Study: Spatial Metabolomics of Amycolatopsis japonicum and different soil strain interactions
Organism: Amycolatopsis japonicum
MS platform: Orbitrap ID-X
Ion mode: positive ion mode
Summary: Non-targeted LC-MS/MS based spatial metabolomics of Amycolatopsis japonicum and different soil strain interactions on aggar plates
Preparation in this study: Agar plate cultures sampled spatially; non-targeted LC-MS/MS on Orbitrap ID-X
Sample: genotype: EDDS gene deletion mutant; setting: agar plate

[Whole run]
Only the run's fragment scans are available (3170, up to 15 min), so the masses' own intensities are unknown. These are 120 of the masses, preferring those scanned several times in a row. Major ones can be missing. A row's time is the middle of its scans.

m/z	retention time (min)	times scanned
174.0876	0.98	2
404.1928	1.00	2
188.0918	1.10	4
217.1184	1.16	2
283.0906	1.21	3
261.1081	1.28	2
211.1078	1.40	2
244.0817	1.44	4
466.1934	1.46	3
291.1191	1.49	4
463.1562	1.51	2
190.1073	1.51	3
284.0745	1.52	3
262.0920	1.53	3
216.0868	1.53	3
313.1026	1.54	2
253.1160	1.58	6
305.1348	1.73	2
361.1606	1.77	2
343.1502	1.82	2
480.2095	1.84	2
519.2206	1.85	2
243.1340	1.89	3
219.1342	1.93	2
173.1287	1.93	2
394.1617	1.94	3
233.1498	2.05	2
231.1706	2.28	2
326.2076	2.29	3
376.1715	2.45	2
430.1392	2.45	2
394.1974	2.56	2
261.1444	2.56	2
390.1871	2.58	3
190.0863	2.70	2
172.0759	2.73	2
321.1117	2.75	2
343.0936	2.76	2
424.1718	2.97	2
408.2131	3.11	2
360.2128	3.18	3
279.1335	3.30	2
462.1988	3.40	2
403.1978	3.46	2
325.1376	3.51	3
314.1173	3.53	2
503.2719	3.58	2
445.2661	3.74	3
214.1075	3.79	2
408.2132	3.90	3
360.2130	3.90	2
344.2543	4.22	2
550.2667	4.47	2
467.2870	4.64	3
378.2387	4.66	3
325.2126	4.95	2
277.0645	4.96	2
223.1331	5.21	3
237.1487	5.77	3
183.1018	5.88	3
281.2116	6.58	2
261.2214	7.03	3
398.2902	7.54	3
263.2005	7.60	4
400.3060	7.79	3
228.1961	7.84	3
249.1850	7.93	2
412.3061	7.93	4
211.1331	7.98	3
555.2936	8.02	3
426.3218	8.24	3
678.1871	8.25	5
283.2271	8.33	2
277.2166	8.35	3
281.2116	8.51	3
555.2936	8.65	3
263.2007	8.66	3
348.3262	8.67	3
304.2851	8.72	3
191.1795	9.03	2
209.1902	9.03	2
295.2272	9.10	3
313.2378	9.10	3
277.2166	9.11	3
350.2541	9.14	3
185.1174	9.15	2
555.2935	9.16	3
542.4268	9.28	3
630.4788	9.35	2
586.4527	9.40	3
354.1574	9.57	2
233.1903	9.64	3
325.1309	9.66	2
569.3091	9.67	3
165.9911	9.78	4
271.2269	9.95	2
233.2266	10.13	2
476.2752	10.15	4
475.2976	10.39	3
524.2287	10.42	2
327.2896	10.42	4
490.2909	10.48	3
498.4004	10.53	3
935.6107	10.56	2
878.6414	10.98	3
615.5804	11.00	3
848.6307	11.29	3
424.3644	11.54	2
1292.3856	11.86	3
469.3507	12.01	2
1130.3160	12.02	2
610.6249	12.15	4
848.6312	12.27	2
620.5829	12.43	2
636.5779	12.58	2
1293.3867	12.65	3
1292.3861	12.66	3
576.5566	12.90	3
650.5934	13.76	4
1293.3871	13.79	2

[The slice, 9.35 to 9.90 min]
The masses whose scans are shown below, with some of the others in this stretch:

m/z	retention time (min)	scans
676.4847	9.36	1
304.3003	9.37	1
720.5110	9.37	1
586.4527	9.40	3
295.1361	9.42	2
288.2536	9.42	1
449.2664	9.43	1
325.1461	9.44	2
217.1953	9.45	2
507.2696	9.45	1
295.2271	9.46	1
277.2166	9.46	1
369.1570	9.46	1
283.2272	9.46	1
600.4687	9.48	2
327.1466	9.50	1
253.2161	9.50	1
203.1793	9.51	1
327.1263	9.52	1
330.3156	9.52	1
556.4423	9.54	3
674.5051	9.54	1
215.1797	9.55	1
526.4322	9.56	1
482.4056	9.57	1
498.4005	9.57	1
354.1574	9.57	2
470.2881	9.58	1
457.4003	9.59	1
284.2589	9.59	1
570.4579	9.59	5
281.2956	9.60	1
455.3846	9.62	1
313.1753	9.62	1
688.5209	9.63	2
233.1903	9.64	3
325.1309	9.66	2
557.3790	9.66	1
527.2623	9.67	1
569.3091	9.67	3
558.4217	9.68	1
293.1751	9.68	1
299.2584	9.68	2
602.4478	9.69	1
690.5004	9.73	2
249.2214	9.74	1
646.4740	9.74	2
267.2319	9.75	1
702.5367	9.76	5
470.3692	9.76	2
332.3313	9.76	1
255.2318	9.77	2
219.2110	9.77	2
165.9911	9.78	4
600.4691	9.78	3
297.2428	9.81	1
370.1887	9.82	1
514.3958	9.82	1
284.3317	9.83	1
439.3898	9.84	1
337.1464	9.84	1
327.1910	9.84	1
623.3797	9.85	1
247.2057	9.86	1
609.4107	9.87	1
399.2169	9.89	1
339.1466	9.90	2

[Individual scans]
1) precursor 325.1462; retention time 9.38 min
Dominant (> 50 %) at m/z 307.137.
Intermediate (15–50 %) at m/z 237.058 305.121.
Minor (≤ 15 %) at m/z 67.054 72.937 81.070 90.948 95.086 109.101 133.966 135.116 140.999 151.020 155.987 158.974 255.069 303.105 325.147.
Formula candidates: C17H25O4S+, score 0.80. The first would be C17H24O4S as [M+H]+. If C17H25O4S+: assigned ions: 307.137 C17H23O3S+, 255.069 C12H15O4S+, 237.058 C12H13O3S+, 158.974 C5H3O4S+, 151.020 C8H7OS+, 135.116 C10H15+, 109.101 C8H13+, 95.086 C7H11+, 81.070 C6H9+, 67.054 C5H7+. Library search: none.

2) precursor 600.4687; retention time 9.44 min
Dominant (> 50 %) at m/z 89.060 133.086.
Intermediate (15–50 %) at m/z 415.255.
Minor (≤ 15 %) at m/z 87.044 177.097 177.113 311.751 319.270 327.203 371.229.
Likely Polidocanol, CCCCCCCCCCCCOCCOCCOCCOCCOCCOCCOCCOCCOCCO or a close isomer (C30H62O10, [M+NH4]+). Class: Organooxygen compounds.
Peaks:
177.113 = C8H17O4+
133.086 = C6H13O3+
89.060 = C4H9O2+
87.044 = C4H7O2+

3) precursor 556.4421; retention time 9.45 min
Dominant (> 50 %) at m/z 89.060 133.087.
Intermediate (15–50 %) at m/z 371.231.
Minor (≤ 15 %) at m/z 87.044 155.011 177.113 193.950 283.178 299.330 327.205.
Likely Octaethylene glycol monododecyl ether, CCCCCCCCCCCCOCCOCCOCCOCCOCCOCCOCCOCCO or a close isomer (C28H58O9, [M+NH4]+). Class: Organooxygen compounds.
Peaks:
133.087 = C6H13O3+
89.060 = C4H9O2+
87.044 = C4H7O2+

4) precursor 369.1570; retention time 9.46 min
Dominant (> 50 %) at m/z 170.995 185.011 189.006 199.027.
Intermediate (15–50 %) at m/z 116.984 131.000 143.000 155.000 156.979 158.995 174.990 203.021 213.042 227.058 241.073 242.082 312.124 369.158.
Likely metal adduct ion.

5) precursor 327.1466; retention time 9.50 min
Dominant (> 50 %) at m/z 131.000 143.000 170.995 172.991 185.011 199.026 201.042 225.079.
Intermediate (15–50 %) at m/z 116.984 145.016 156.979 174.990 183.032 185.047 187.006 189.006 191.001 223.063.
Formula candidates: C15H24N2O4P+, score 0.26. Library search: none.

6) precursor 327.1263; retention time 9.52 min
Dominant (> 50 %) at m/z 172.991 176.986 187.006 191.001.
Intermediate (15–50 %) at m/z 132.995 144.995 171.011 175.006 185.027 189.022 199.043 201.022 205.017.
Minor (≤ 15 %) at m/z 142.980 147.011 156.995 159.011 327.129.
Formula candidates: C16H23O5S+, score 0.36. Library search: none.

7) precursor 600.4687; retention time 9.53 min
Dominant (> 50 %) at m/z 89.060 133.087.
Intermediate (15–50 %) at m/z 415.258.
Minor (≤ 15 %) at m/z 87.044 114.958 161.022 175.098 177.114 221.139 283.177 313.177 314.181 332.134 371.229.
Likely Polidocanol, CCCCCCCCCCCCOCCOCCOCCOCCOCCOCCOCCOCCOCCO or a close isomer (C30H62O10, [M+NH4]+). Class: Organooxygen compounds. A better scan would help confirm this.
Peaks:
314.181 = C12H28NO8+
221.139 = C10H21O5+
177.114 = C11H15NO+•
133.087 = C6H13O3+
89.060 = C4H9O2+
87.044 = C4H7O2+

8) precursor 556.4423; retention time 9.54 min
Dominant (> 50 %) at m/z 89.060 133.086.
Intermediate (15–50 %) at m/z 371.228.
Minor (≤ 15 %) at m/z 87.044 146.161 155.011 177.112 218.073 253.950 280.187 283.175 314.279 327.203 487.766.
Likely Octaethylene glycol monododecyl ether, CCCCCCCCCCCCOCCOCCOCCOCCOCCOCCOCCOCCO or a close isomer (C28H58O9, [M+NH4]+). Class: Organooxygen compounds.
Peaks:
371.228 = C16H35O9+
283.175 = C12H27O7+
177.112 = C8H17O4+
133.086 = C6H13O3+
89.060 = C4H9O2+
87.044 = C4H7O2+

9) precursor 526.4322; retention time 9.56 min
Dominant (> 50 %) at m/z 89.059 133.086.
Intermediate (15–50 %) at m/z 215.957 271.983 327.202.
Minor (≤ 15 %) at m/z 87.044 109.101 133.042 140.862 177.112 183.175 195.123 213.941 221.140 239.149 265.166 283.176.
Ion C27H60NO8+, likely [M+NH4]+ of C27H56O8; structure open. Class: Organooxygen compounds.
Peaks:
327.202 = C14H31O8+
283.176 = C12H27O7+
239.149 = C10H23O6+
183.175 = C12H23O+
Structure candidates for C27H56O8 [M+NH4]+, most likely first:
19% CCCCCCCCCCCCCOCCOCCOCCOCCOCCOCCOCCO
10% CCCCCCCCCCCC(C)OCCOCCOCCOCCOCCOCCOCCO (in silico)
71% not listed

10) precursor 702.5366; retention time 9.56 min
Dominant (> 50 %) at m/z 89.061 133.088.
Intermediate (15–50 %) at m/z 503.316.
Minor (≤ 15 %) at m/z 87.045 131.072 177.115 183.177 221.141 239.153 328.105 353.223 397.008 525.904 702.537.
Tentative composition C35H76NO12+.

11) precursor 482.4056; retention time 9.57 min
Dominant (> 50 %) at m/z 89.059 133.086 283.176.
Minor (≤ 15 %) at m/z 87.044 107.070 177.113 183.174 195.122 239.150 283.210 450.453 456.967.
Ion C25H56NO7+, likely [M+NH4]+ of C25H52O7; structure open. Class: Organooxygen compounds.
Peaks:
283.176 = C12H27O7+
239.150 = C10H23O6+
195.122 = C8H19O5+
183.174 = C12H23O+
87.044 = C4H7O2+
Structure candidates for C25H52O7 [M+NH4]+, most likely first:
27% CCCCCCCCCCCCCOCCOCCOCCOCCOCCOCCO
8% CCCCCCCCCCCC(C)OCCOCCOCCOCCOCCOCCO (in silico)
65% not listed

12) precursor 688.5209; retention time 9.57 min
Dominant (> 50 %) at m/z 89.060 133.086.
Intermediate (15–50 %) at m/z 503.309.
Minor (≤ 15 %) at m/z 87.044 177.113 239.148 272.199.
Ion C34H74NO12+, likely [M+NH4]+ of C34H70O12; structure open. Class: Organooxygen compounds.
Peaks:
177.113 = C8H17O4+
133.086 = C6H13O3+
89.060 = C4H9O2+
87.044 = C4H7O2+
Structure candidates for C34H70O12 [M+NH4]+, most likely first:
36% CCCCCCCCCCCCOCCOCCOCCOCCOCCOCCOCCOCCOCCOCCOCCO
4% CCCCCCCCCCC(C)OCCOCCOCCOCCOCCOCCOCCOCCOCCOCCOCCO (in silico)
60% not listed

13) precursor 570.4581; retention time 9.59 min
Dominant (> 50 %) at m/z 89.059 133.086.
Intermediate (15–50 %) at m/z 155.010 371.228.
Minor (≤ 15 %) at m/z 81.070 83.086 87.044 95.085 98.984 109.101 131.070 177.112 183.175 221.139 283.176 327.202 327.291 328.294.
Ion C29H64NO9+, likely [M+NH4]+ of C29H60O9; structure open. Class: Organooxygen compounds.
Peaks:
371.228 = C16H35O9+
327.202 = C14H31O8+
283.176 = C12H27O7+
183.175 = C12H23O+
177.112 = C8H17O4+
133.086 = C6H13O3+
95.085 = C7H11+
89.059 = C4H9O2+
87.044 = C4H7O2+
Structure candidates for C29H60O9 [M+NH4]+, most likely first:
26% CCCCCCCCCCCC(C)OCCOCCOCCOCCOCCOCCOCCOCCO
14% CCCCCCCCCCCCCOCCOCCOCCOCCOCCOCCOCCOCCO
4% CCCCCCCCCCC(CC)OCCOCCOCCOCCOCCOCCOCCOCCO (in silico)
3% CCCCCCC(CCCCCC)OCCOCCOCCOCCOCCOCCOCCOCCO (in silico)
53% not listed

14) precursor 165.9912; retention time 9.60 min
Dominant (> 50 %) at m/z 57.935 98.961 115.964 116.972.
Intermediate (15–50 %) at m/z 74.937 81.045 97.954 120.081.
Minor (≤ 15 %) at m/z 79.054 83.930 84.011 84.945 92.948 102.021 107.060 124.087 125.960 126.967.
Likely inorganic or metal-containing ion.

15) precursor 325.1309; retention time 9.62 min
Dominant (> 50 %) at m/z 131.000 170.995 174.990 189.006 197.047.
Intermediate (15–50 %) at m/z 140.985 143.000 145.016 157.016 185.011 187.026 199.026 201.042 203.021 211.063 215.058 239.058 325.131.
Formula candidates: C15H22N2O4P+, score 0.30; C13H25O7S+, score 0.08. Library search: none.

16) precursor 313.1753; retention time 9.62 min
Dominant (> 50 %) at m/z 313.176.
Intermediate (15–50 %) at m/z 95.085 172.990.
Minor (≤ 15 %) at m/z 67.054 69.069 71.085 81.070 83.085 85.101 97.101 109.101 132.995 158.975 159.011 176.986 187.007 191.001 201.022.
By mass alone: 109.101 C8H13+, 97.101 C7H13+, 95.085 C7H11+, 85.101 C6H13+, 83.085 C6H11+, 81.070 C6H9+, 71.085 C5H11+, 69.069 C5H9+, 67.054 C5H7+. No formula scored well. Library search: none.

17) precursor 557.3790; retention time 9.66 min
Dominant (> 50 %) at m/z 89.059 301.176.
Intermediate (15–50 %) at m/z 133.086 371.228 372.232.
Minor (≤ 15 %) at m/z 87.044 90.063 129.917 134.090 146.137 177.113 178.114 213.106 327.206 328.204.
By mass alone: 133.086 C6H13O3+, 89.059 C4H9O2+, 87.044 C4H7O2+. Often a marker: 133.086 (polyethylene glycol unit), 89.059 (polyethylene glycol unit); isomers are possible. No formula scored well. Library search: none.

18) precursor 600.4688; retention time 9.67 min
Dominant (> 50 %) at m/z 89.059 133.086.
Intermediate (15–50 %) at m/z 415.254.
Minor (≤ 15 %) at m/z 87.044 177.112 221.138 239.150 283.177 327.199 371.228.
Likely Polidocanol, CCCCCCCCCCCCOCCOCCOCCOCCOCCOCCOCCOCCOCCO or a close isomer (C30H62O10, [M+NH4]+). Class: Organooxygen compounds.
Peaks:
415.254 = C18H39O10+
371.228 = C16H35O9+
177.112 = C8H17O4+
133.086 = C6H13O3+
89.059 = C4H9O2+
87.044 = C4H7O2+

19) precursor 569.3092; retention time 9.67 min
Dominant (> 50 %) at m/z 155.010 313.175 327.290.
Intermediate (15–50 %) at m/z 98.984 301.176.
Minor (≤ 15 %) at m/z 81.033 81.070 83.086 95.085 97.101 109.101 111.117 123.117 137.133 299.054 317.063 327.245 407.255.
A weak lead: LPI 17:0, C26H51O12P, [M+H-H2O]+.
Peaks:
407.255 = C20H40O6P+
327.290 = C20H39O3+
317.063 = C9H18O10P+
155.010 = C3H8O5P+
123.117 = C9H15+
109.101 = C8H13+
98.984 = H4O4P+
97.101 = C7H13+
95.085 = C7H11+
83.086 = C6H11+
81.070 = C6H9+
81.033 = C5H5O+

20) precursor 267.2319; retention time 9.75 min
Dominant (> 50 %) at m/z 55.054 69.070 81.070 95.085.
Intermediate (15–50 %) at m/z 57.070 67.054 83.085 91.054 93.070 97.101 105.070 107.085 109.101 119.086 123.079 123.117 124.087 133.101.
A weak lead: FA 16:1;O methyl ester, C17H32O3, [M+H-H2O]+.
Peaks:
133.101 = C10H13+
123.117 = C9H15+
123.079 = C8H11O+
119.086 = C9H11+
109.101 = C8H13+
107.085 = C8H11+
105.070 = C8H9+
97.101 = C7H13+
95.085 = C7H11+
93.070 = C7H9+
91.054 = C7H7+
83.085 = C6H11+
81.070 = C6H9+
69.070 = C5H9+
67.054 = C5H7+
57.070 = C4H9+
55.054 = C4H7+

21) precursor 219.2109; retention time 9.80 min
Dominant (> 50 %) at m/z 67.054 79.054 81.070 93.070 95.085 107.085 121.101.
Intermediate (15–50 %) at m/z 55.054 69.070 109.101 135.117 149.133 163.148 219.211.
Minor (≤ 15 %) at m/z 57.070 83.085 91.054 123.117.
Composition C16H27+; not identified further.
Peaks:
219.211 = C16H27+ precursor
163.148 = C12H19+ loss of C4H8
149.133 = C11H17+ loss of C5H10
135.117 = C10H15+ loss of C6H12
123.117 = C9H15+ loss of C7H12
121.101 = C9H13+ loss of C7H14
109.101 = C8H13+
107.085 = C8H11+
95.085 = C7H11+
93.070 = C7H9+
91.054 = C7H7+
83.085 = C6H11+
81.070 = C6H9+
79.054 = C6H7+
69.070 = C5H9+
67.054 = C5H7+
57.070 = C4H9+
55.054 = C4H7+

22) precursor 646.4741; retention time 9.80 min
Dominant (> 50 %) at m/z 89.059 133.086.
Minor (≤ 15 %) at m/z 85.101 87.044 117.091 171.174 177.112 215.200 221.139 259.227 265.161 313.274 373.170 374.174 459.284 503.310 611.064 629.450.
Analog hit: Polidocanol | CCCCCCCCCCCCOCCOCCOCCOCCOCCOCCOCCOCCOCCO | [M+NH4]+ | delta +46.0055 | +CH2O2. So [M+NH4]+ of C31H64O12. The formula is firmer than the structure.
Peaks:
259.227 = C15H31O3+
221.139 = C10H21O5+
215.200 = C13H27O2+
177.112 = C8H17O4+
133.086 = C6H13O3+
117.091 = C6H13O2+
89.059 = C4H9O2+
87.044 = C4H7O2+
85.101 = C6H13+

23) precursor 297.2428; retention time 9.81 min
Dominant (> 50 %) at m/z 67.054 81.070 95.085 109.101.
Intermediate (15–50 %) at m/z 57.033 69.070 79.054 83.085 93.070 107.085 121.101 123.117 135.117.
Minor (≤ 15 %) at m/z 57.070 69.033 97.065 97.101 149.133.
A weak lead: FA 18:1;O2, C18H34O4, [M+H-H2O]+.
Peaks:
149.133 = C11H17+
135.117 = C10H15+
123.117 = C9H15+
121.101 = C9H13+
109.101 = C8H13+
107.085 = C8H11+
97.101 = C7H13+
97.065 = C6H9O+
95.085 = C7H11+
93.070 = C7H9+
83.085 = C6H11+
81.070 = C6H9+
79.054 = C6H7+
69.070 = C5H9+
69.033 = C4H5O+
67.054 = C5H7+
57.070 = C4H9+
57.033 = C3H5O+

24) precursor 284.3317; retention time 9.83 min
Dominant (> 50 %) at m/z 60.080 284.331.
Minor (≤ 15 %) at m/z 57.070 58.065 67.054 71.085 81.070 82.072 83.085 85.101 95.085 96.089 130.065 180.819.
Composition C19H42N+; not identified further. Class: Organonitrogen compounds.
Peaks:
284.331 = C19H42N+ precursor
83.085 = C6H11+
71.085 = C5H11+
60.080 = C3H10N+
58.065 = C3H8N+
57.070 = C4H9+

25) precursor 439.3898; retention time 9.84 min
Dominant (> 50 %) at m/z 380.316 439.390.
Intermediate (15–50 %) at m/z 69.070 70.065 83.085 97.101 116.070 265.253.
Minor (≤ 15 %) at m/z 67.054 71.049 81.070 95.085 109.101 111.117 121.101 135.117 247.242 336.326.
Composition C26H51N2O3+; not identified further.
Peaks:
439.390 = C26H51N2O3+ precursor
380.316 = C23H42NO3+ loss of C3H9N
336.326 = C22H42NO+
265.253 = C18H33O+
247.242 = C18H31+
135.117 = C10H15+
121.101 = C9H13+
116.070 = C5H10NO2+
111.117 = C8H15+
109.101 = C8H13+
97.101 = C7H13+
95.085 = C7H11+
83.085 = C6H11+
81.070 = C6H9+
71.049 = C4H7O+
70.065 = C4H8N+
69.070 = C5H9+
67.054 = C5H7+

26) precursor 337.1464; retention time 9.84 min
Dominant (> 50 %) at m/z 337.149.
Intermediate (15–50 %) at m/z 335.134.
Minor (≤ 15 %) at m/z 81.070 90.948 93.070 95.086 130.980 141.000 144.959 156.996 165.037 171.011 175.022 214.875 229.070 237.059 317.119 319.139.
By mass alone: 95.086 C7H11+, 93.070 C7H9+, 81.070 C6H9+. No formula scored well. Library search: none.

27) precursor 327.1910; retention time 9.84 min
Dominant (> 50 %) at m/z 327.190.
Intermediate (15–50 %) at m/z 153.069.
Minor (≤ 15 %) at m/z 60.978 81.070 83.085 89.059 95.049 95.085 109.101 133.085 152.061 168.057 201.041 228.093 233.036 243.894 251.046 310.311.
By mass alone: 133.085 C6H13O3+, 109.101 C8H13+, 95.085 C7H11+, 95.049 C6H7O+, 89.059 C4H9O2+, 83.085 C6H11+, 81.070 C6H9+. Often a marker: 133.085 (polyethylene glycol unit), 89.059 (polyethylene glycol unit); isomers are possible. Formula candidates: C16H27N2O5+, score 0.18. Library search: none.

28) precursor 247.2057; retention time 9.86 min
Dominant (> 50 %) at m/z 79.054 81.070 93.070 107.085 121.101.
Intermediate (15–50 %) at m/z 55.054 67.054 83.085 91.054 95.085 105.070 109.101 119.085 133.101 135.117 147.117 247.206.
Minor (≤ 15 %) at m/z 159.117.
Composition C17H27O+; not identified further.
Peaks:
247.206 = C17H27O+ precursor
159.117 = C12H15+ loss of C5H12O
147.117 = C11H15+
135.117 = C10H15+
133.101 = C10H13+
121.101 = C9H13+
119.085 = C9H11+
109.101 = C8H13+
107.085 = C8H11+
105.070 = C8H9+
95.085 = C7H11+
93.070 = C7H9+
91.054 = C7H7+
83.085 = C6H11+
81.070 = C6H9+
79.054 = C6H7+
67.054 = C5H7+
55.054 = C4H7+

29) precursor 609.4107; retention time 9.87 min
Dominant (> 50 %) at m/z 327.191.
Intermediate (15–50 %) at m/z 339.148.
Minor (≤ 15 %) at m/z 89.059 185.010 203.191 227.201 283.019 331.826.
By mass alone: 89.059 C4H9O2+. Formula candidates: C33H57N2O8+, score 0.10. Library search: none.

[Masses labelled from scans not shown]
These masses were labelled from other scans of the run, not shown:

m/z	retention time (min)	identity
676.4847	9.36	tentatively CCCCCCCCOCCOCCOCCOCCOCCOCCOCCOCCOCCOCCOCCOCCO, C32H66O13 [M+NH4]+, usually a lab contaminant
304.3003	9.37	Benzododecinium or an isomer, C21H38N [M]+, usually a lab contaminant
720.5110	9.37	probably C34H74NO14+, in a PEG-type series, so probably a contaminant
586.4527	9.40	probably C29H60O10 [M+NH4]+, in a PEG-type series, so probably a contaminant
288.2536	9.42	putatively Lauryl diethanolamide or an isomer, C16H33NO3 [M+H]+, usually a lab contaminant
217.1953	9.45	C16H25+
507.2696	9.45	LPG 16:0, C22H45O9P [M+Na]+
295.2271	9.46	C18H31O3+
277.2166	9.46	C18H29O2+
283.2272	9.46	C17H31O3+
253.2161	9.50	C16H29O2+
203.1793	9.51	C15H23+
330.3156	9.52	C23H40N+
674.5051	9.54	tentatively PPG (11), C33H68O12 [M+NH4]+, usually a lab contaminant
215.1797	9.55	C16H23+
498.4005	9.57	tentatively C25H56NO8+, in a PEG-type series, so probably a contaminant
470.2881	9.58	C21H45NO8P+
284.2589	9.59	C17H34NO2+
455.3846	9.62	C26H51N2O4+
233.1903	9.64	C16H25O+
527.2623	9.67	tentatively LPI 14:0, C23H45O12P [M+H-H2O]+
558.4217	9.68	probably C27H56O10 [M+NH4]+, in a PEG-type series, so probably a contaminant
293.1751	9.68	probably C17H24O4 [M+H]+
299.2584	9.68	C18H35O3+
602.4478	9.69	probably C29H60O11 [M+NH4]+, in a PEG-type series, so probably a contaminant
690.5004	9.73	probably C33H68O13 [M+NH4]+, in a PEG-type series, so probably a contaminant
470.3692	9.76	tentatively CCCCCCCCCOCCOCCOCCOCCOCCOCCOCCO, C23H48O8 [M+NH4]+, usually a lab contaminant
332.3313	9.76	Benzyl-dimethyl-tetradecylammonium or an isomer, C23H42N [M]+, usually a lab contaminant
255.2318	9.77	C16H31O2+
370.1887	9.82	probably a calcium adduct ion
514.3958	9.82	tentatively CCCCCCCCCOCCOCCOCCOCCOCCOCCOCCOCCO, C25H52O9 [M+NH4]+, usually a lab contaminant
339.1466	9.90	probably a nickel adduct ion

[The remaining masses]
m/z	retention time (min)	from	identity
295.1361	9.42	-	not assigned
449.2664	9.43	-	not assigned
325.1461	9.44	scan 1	not assigned
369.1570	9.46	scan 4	probably a metal adduct ion
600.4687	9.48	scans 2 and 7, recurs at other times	likely Polidocanol or an isomer, C30H62O10 [M+NH4]+, usually a lab contaminant (perhaps background, or a peak's tail)
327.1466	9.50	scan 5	not assigned
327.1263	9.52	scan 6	not assigned
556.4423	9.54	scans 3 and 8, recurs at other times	likely Octaethylene glycol monododecyl ether or an isomer, C28H58O9 [M+NH4]+, usually a lab contaminant (perhaps background, or a peak's tail)
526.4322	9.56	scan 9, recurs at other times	probably C27H56O8 [M+NH4]+ (perhaps background, or a peak's tail)
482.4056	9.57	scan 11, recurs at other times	probably C25H52O7 [M+NH4]+ (perhaps background, or a peak's tail)
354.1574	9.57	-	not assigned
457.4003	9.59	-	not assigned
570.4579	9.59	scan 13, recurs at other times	probably C29H60O9 [M+NH4]+ (perhaps background, or a peak's tail)
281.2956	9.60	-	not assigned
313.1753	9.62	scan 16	not assigned
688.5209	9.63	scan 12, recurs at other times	probably C34H70O12 [M+NH4]+ (perhaps background, or a peak's tail)
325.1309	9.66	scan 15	not assigned
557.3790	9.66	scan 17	not assigned
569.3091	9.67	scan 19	tentatively LPI 17:0, C26H51O12P [M+H-H2O]+
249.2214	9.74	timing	probably [M+H-2H2O]+ of the molecule that gives 267.2319 (tentatively FA 16:1;O methyl ester)
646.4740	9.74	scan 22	probably C31H64O12 [M+NH4]+, in a PEG-type series, so probably a contaminant
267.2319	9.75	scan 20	tentatively FA 16:1;O methyl ester, C17H32O3 [M+H-H2O]+
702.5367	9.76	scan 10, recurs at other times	tentatively C35H76NO12+ (perhaps background, or a peak's tail)
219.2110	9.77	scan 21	C16H27+
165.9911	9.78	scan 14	probably an inorganic or metal-containing ion
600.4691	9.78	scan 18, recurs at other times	likely Polidocanol or an isomer, C30H62O10 [M+NH4]+, usually a lab contaminant (perhaps background, or a peak's tail)
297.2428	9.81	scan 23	tentatively FA 18:1;O2, C18H34O4 [M+H-H2O]+
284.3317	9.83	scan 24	C19H42N+
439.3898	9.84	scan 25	C26H51N2O3+
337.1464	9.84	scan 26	not assigned
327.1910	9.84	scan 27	not assigned
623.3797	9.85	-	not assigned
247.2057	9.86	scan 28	C17H27O+
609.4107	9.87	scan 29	not assigned
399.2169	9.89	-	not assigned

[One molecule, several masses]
- At 9.75 min, 2 masses probably come from one molecule, tentatively FA 16:1;O methyl ester (C17H32O3): 267.2319 [M+H-H2O]+ and 249.2214 [M+H-2H2O]+.